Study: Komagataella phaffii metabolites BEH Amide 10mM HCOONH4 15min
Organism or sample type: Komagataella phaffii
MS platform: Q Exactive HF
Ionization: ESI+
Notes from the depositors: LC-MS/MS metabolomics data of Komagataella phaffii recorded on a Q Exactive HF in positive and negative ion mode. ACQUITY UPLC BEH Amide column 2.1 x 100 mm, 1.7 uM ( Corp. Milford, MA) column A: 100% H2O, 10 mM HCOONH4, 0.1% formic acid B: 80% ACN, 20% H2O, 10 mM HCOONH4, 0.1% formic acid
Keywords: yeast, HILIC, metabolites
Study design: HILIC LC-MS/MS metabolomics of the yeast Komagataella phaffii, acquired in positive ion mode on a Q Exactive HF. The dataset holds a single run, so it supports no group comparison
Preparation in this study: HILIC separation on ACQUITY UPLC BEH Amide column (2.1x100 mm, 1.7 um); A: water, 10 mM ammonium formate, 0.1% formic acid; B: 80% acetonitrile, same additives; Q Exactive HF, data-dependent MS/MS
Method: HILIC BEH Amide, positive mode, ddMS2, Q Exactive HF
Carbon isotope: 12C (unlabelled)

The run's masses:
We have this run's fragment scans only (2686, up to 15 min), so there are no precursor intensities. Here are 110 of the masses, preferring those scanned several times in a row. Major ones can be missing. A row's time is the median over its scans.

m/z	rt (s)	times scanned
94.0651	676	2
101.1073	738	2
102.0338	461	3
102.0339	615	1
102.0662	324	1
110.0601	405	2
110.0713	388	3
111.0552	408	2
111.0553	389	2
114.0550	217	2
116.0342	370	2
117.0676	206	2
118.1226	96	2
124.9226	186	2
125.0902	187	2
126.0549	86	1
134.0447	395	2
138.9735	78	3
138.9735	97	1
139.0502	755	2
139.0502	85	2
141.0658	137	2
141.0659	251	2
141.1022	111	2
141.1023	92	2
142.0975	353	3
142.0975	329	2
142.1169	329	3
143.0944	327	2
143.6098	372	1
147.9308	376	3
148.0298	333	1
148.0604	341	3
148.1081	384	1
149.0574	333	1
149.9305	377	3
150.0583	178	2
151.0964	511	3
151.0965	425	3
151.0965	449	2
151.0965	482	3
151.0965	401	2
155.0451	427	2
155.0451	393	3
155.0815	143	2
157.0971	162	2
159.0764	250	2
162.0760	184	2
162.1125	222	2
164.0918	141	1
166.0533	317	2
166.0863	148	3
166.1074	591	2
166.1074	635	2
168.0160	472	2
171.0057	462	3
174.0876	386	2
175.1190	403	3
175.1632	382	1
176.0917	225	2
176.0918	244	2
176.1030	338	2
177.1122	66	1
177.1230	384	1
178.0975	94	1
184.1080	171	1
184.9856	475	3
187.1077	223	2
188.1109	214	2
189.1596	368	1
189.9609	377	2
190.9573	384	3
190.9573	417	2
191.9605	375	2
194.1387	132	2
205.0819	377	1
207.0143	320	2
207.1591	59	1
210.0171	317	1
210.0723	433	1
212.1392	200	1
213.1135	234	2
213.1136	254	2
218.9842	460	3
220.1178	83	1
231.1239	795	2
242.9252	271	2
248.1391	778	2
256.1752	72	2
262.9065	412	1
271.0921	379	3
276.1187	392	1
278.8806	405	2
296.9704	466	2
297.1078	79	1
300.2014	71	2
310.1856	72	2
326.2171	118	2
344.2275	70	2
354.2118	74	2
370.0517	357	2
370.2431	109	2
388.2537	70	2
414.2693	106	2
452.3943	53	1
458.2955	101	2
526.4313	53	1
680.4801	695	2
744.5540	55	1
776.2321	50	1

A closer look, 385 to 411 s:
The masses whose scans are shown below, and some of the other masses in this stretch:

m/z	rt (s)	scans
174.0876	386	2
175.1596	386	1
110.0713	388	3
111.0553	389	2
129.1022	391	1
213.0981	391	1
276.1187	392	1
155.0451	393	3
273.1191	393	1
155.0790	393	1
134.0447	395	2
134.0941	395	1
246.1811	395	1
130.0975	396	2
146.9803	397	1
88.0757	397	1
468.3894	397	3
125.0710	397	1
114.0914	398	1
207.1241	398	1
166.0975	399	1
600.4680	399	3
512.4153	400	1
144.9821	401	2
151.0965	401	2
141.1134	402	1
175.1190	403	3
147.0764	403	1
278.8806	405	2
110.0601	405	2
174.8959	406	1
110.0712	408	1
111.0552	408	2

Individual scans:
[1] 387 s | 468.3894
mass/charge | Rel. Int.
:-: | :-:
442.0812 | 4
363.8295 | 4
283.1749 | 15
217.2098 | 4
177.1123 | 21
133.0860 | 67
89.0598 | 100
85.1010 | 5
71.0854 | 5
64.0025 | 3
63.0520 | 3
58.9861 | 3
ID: Likely formula C24H50O7 ([M+NH4]+, ion C24H54NO7+). Likely class: Organooxygen compounds.
Peak assignments:
  71.0854 C5H11+
  85.1010 C6H13+
  283.1749 C12H27O7+
Structure candidates for C24H50O7 [M+NH4]+, most likely first:
  Hexaethylene glycol monododecyl ether, CCCCCCCCCCCCOCCOCCOCCOCCOCCOCCO 0.09
  CCCCCCCCCCC(C)OCCOCCOCCOCCOCCOCCO (in silico) 0.05
  CCCCCCCC(CCCC)OCCOCCOCCOCCOCCOCCO 0.04
  not listed 0.82

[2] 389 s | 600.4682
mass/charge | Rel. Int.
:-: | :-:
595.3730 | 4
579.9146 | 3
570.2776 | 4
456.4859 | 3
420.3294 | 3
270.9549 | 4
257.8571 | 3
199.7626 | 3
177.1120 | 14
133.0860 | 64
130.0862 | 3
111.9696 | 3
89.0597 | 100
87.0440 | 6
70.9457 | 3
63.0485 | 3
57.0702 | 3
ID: [M+NH4]+ of C30H62O10: Polidocanol, CCCCCCCCCCCCOCCOCCOCCOCCOCCOCCOCCOCCOCCO, or an isomer much like it. Likely class: Organooxygen compounds.
Peak assignments:
  87.0440 C4H7O2+
  89.0597 C4H9O2+
  133.0860 C6H13O3+
  177.1120 C8H17O4+
Structure candidates for C30H62O10 [M+NH4]+, most likely first:
  Polidocanol, CCCCCCCCCCCCOCCOCCOCCOCCOCCOCCOCCOCCOCCO 0.43
  not listed 0.57

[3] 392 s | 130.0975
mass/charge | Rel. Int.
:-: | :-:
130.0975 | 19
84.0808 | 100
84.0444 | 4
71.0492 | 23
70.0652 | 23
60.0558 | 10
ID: The ion is C5H12N3O+. May be an in-source fragment.

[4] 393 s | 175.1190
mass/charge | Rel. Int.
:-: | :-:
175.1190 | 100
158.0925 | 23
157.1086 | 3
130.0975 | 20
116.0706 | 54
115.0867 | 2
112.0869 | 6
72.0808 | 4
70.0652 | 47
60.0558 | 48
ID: [M+H]+, C6H14N4O2, N=C(N)NCCCC(N)C(=O)O, Arginine [level 2]. (Organic acids and derivatives / Carboxylic acids and derivatives).
Peak assignments:
  70.0652 C4H8N+
  72.0808 C4H10N+
  112.0869 C5H10N3+ loss of CH5NO2
  115.0867 C5H11N2O+ loss of CH4N2O
  116.0706 C5H10NO2+ loss of CH5N3
  130.0975 C5H12N3O+ loss of CH3NO
  157.1086 C6H13N4O+ loss of H2O
  158.0925 C6H12N3O2+ loss of NH3
  175.1190 C6H15N4O2+ (precursor)

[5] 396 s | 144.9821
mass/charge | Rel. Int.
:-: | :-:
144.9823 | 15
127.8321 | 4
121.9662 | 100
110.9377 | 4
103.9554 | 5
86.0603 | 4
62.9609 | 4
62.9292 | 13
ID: Reads as inorganic or metal-containing ion. A better scan would help confirm this.

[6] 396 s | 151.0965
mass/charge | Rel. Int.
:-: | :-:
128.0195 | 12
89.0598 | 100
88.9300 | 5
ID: Likely formula C6H14O4 ([M+H]+, ion C6H15O4+).
Peak assignments:
  89.0598 C4H9O2+ loss of C2H6O2
Structure candidates for C6H14O4 [M+H]+, most likely first:
  Triethylene glycol, OCCOCCOCCO 0.41
  not listed 0.59

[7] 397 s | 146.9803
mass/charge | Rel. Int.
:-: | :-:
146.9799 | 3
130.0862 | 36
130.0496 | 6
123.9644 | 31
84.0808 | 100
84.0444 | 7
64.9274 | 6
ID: Unassigned.

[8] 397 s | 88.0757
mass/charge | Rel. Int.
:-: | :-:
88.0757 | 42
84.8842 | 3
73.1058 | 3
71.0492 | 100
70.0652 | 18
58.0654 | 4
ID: [M+H]+ of C4H9NO, probably 4-Aminobutanal, NCCCC=O.
Peak assignments:
  70.0652 C4H8N+ loss of H2O
  71.0492 C4H7O+ loss of NH3
  88.0757 C4H10NO+ (precursor)
Structure candidates for C4H9NO [M+H]+, most likely first:
  4-Aminobutanal, NCCCC=O 0.73
  Butyramide, CCCC(N)=O 0.04
  not listed 0.23

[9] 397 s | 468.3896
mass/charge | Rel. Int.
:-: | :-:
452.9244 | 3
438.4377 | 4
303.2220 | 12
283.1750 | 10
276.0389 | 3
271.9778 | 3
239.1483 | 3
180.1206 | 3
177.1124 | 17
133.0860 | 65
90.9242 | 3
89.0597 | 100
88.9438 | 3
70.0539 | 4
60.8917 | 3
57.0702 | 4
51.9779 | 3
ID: Likely formula C24H50O7 ([M+NH4]+, ion C24H54NO7+). Likely class: Organooxygen compounds.
Peak assignments:
  283.1750 C12H27O7+
Structure candidates for C24H50O7 [M+NH4]+, most likely first:
  Hexaethylene glycol monododecyl ether, CCCCCCCCCCCCOCCOCCOCCOCCOCCOCCO 0.09
  CCCCCCCCCCC(C)OCCOCCOCCOCCOCCOCCO (in silico) 0.05
  CCCCCCCC(CCCC)OCCOCCOCCOCCOCCOCCO 0.04
  not listed 0.82

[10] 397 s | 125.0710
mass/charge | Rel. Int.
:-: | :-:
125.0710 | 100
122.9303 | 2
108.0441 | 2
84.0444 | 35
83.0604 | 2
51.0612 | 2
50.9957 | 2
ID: The ion is C6H9N2O+.
Peak assignments:
  83.0604 C4H7N2+ loss of C2H2O
  84.0444 C4H6NO+ loss of C2H3N
  108.0441 C6H6NO+ loss of NH3
  125.0710 C6H9N2O+ (precursor)

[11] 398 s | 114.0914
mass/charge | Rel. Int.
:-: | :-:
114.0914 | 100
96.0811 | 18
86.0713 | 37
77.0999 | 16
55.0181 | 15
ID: Likely formula C6H11NO ([M+H]+, ion C6H12NO+).

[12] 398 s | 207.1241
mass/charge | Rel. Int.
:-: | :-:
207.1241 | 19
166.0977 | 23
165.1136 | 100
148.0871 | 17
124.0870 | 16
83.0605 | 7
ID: Likely formula C10H14N4O ([M+H]+, ion C10H15N4O+).
Peak assignments:
  83.0605 C4H7N2+
  124.0870 C6H10N3+ loss of C4H5NO
  148.0871 C8H10N3+ loss of C2H5NO
  165.1136 C8H13N4+ loss of C2H2O
  166.0977 C8H12N3O+ loss of C2H3N
  207.1241 C10H15N4O+ (precursor)

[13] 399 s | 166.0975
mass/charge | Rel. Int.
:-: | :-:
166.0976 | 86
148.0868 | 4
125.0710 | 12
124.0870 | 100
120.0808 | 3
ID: The ion is C8H12N3O+. Likely class: Organonitrogen compounds.
Peak assignments:
  124.0870 C6H10N3+ loss of C2H2O
  125.0710 C6H9N2O+ loss of C2H3N
  148.0868 C8H10N3+ loss of H2O
  166.0976 C8H12N3O+ (precursor)

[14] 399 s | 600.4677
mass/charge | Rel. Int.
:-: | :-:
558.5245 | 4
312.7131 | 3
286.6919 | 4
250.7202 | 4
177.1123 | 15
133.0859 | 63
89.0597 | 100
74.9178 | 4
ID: [M+NH4]+ of C30H62O10: Polidocanol, CCCCCCCCCCCCOCCOCCOCCOCCOCCOCCOCCOCCOCCO, or an isomer much like it. Likely class: Organooxygen compounds.
Peak assignments:
  89.0597 C4H9O2+
  133.0859 C6H13O3+
  177.1123 C8H17O4+
Structure candidates for C30H62O10 [M+NH4]+, most likely first:
  Polidocanol, CCCCCCCCCCCCOCCOCCOCCOCCOCCOCCOCCOCCOCCO 0.43
  not listed 0.57

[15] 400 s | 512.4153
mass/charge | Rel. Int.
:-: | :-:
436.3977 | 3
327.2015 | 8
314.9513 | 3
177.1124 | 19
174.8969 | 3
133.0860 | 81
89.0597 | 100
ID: Likely formula C26H54O8 ([M+NH4]+, ion C26H58NO8+). Likely class: Organooxygen compounds.
Peak assignments:
  89.0597 C4H9O2+
  133.0860 C6H13O3+
  177.1124 C8H17O4+
  327.2015 C14H31O8+

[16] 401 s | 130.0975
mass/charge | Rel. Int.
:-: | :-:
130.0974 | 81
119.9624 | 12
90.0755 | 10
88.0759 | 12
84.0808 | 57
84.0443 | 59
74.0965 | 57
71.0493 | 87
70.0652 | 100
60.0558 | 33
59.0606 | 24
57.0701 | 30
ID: The ion is C5H12N3O+. May be an in-source fragment.
Peak assignments:
  57.0701 C4H9+ loss of CH3N3O
  59.0606 C2H7N2+ loss of C3H5NO
  70.0652 C4H8N+ loss of CH4N2O
  71.0493 C4H7O+ loss of CH5N3
  74.0965 C4H12N+ loss of CN2O
  84.0443 C4H6NO+ loss of CH6N2
  88.0759 C4H10NO+ loss of CH2N2
  130.0974 C5H12N3O+ (precursor)

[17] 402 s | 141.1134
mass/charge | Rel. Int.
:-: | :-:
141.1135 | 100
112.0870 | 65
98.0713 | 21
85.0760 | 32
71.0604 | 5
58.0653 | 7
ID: Putatively Methenamine (C6H12N4, [M+H]+): N12CN3CN(C1)CN(C3)C2. Class: Organoheterocyclic compounds > Triazinanes.
Peak assignments:
  58.0653 C3H8N+ loss of C3H5N3
  71.0604 C3H7N2+ loss of C3H6N2
  85.0760 C4H9N2+ loss of C2H4N2
  98.0713 C4H8N3+ loss of C2H5N
  112.0870 C5H10N3+ loss of CH3N
  141.1135 C6H13N4+ (precursor)

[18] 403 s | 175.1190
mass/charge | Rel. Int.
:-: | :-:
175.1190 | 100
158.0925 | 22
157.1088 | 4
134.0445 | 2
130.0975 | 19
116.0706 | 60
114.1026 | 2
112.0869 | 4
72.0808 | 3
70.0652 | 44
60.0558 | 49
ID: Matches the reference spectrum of Arginine. Formula C6H14N4O2, ion [M+H]+, structure NC(CCCNC(=N)N)C(=O)O. Class: Organic acids and derivatives / Carboxylic acids and derivatives.
Peak assignments:
  70.0652 C4H8N+
  72.0808 C4H10N+
  112.0869 C5H10N3+ loss of CH5NO2
  114.1026 C5H12N3+ loss of CH3NO2
  116.0706 C5H10NO2+ loss of CH5N3
  130.0975 C5H12N3O+ loss of CH3NO
  157.1088 C6H13N4O+ loss of H2O
  158.0925 C6H12N3O2+ loss of NH3
  175.1190 C6H15N4O2+ (precursor)

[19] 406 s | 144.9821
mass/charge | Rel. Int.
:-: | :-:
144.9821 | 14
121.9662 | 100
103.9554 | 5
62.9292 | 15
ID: Reads as inorganic or metal-containing ion.

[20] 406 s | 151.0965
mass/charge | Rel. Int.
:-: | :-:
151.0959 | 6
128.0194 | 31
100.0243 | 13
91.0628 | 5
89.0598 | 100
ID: Likely formula C6H14O4 ([M+H]+, ion C6H15O4+).
Peak assignments:
  89.0598 C4H9O2+ loss of C2H6O2
  151.0959 C6H15O4+ (precursor)
Structure candidates for C6H14O4 [M+H]+, most likely first:
  Triethylene glycol, OCCOCCOCCO 0.41
  not listed 0.59

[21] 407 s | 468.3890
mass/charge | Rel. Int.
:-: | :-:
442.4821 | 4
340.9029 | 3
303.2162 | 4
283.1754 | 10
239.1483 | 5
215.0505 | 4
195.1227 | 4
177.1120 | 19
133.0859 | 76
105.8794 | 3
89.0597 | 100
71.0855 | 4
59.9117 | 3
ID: Likely formula C24H50O7 ([M+NH4]+, ion C24H54NO7+). Likely class: Organooxygen compounds.
Peak assignments:
  71.0855 C5H11+
  195.1227 C8H19O5+
  239.1483 C10H23O6+
  283.1754 C12H27O7+
Structure candidates for C24H50O7 [M+NH4]+, most likely first:
  Hexaethylene glycol monododecyl ether, CCCCCCCCCCCCOCCOCCOCCOCCOCCOCCO 0.09
  CCCCCCCCCCC(C)OCCOCCOCCOCCOCCOCCO (in silico) 0.05
  CCCCCCCC(CCCC)OCCOCCOCCOCCOCCOCCO 0.04
  not listed 0.82

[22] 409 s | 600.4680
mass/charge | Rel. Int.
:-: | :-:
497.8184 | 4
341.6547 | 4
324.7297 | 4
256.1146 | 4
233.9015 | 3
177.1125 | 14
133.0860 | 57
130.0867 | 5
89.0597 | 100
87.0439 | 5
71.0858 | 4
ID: [M+NH4]+ of C30H62O10: Polidocanol, CCCCCCCCCCCCOCCOCCOCCOCCOCCOCCOCCOCCOCCO, or an isomer much like it. Likely class: Organooxygen compounds.
Peak assignments:
  71.0858 C5H11+
  87.0439 C4H7O2+
  89.0597 C4H9O2+
  133.0860 C6H13O3+
  177.1125 C8H17O4+
Structure candidates for C30H62O10 [M+NH4]+, most likely first:
  Polidocanol, CCCCCCCCCCCCOCCOCCOCCOCCOCCOCCOCCOCCOCCO 0.42
  not listed 0.58

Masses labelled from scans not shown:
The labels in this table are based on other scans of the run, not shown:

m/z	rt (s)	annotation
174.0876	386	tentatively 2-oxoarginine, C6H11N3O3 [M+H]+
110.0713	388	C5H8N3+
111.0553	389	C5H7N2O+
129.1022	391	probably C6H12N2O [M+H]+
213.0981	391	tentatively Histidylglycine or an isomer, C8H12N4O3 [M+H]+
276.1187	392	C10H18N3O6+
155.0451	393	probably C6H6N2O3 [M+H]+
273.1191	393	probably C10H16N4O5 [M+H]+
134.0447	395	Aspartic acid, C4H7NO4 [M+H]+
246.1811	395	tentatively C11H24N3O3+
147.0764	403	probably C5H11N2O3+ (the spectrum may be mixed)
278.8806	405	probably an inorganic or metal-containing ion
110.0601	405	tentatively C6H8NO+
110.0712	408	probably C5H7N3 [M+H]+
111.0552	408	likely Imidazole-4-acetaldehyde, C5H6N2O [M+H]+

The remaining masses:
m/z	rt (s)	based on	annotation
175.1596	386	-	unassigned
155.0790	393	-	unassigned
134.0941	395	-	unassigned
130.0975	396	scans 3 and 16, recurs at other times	probably C5H12N3O+ (perhaps background, or a peak's tail)
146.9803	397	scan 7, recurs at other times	unassigned (perhaps background, or a peak's tail)
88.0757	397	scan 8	likely 4-Aminobutanal, C4H9NO [M+H]+
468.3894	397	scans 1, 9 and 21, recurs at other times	probably C24H50O7 [M+NH4]+ (perhaps background, or a peak's tail)
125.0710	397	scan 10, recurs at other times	C6H9N2O+ (perhaps background, or a peak's tail)
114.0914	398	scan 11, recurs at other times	probably C6H11NO [M+H]+ (perhaps background, or a peak's tail)
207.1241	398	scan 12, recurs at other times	probably C10H14N4O [M+H]+ (perhaps background, or a peak's tail)
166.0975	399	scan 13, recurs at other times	C8H12N3O+ (perhaps background, or a peak's tail)
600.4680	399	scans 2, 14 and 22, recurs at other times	Polidocanol or an isomer, C30H62O10 [M+NH4]+, usually a lab contaminant (perhaps background, or a peak's tail)
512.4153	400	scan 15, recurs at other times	probably C26H54O8 [M+NH4]+ (perhaps background, or a peak's tail)
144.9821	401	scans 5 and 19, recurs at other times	probably an inorganic or metal-containing ion (perhaps background, or a peak's tail)
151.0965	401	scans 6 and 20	probably C6H14O4 [M+H]+
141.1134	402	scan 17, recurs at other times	putatively Methenamine, C6H12N4 [M+H]+, usually a lab contaminant (perhaps background, or a peak's tail)
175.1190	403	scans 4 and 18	putatively Arginine, C6H14N4O2 [M+H]+
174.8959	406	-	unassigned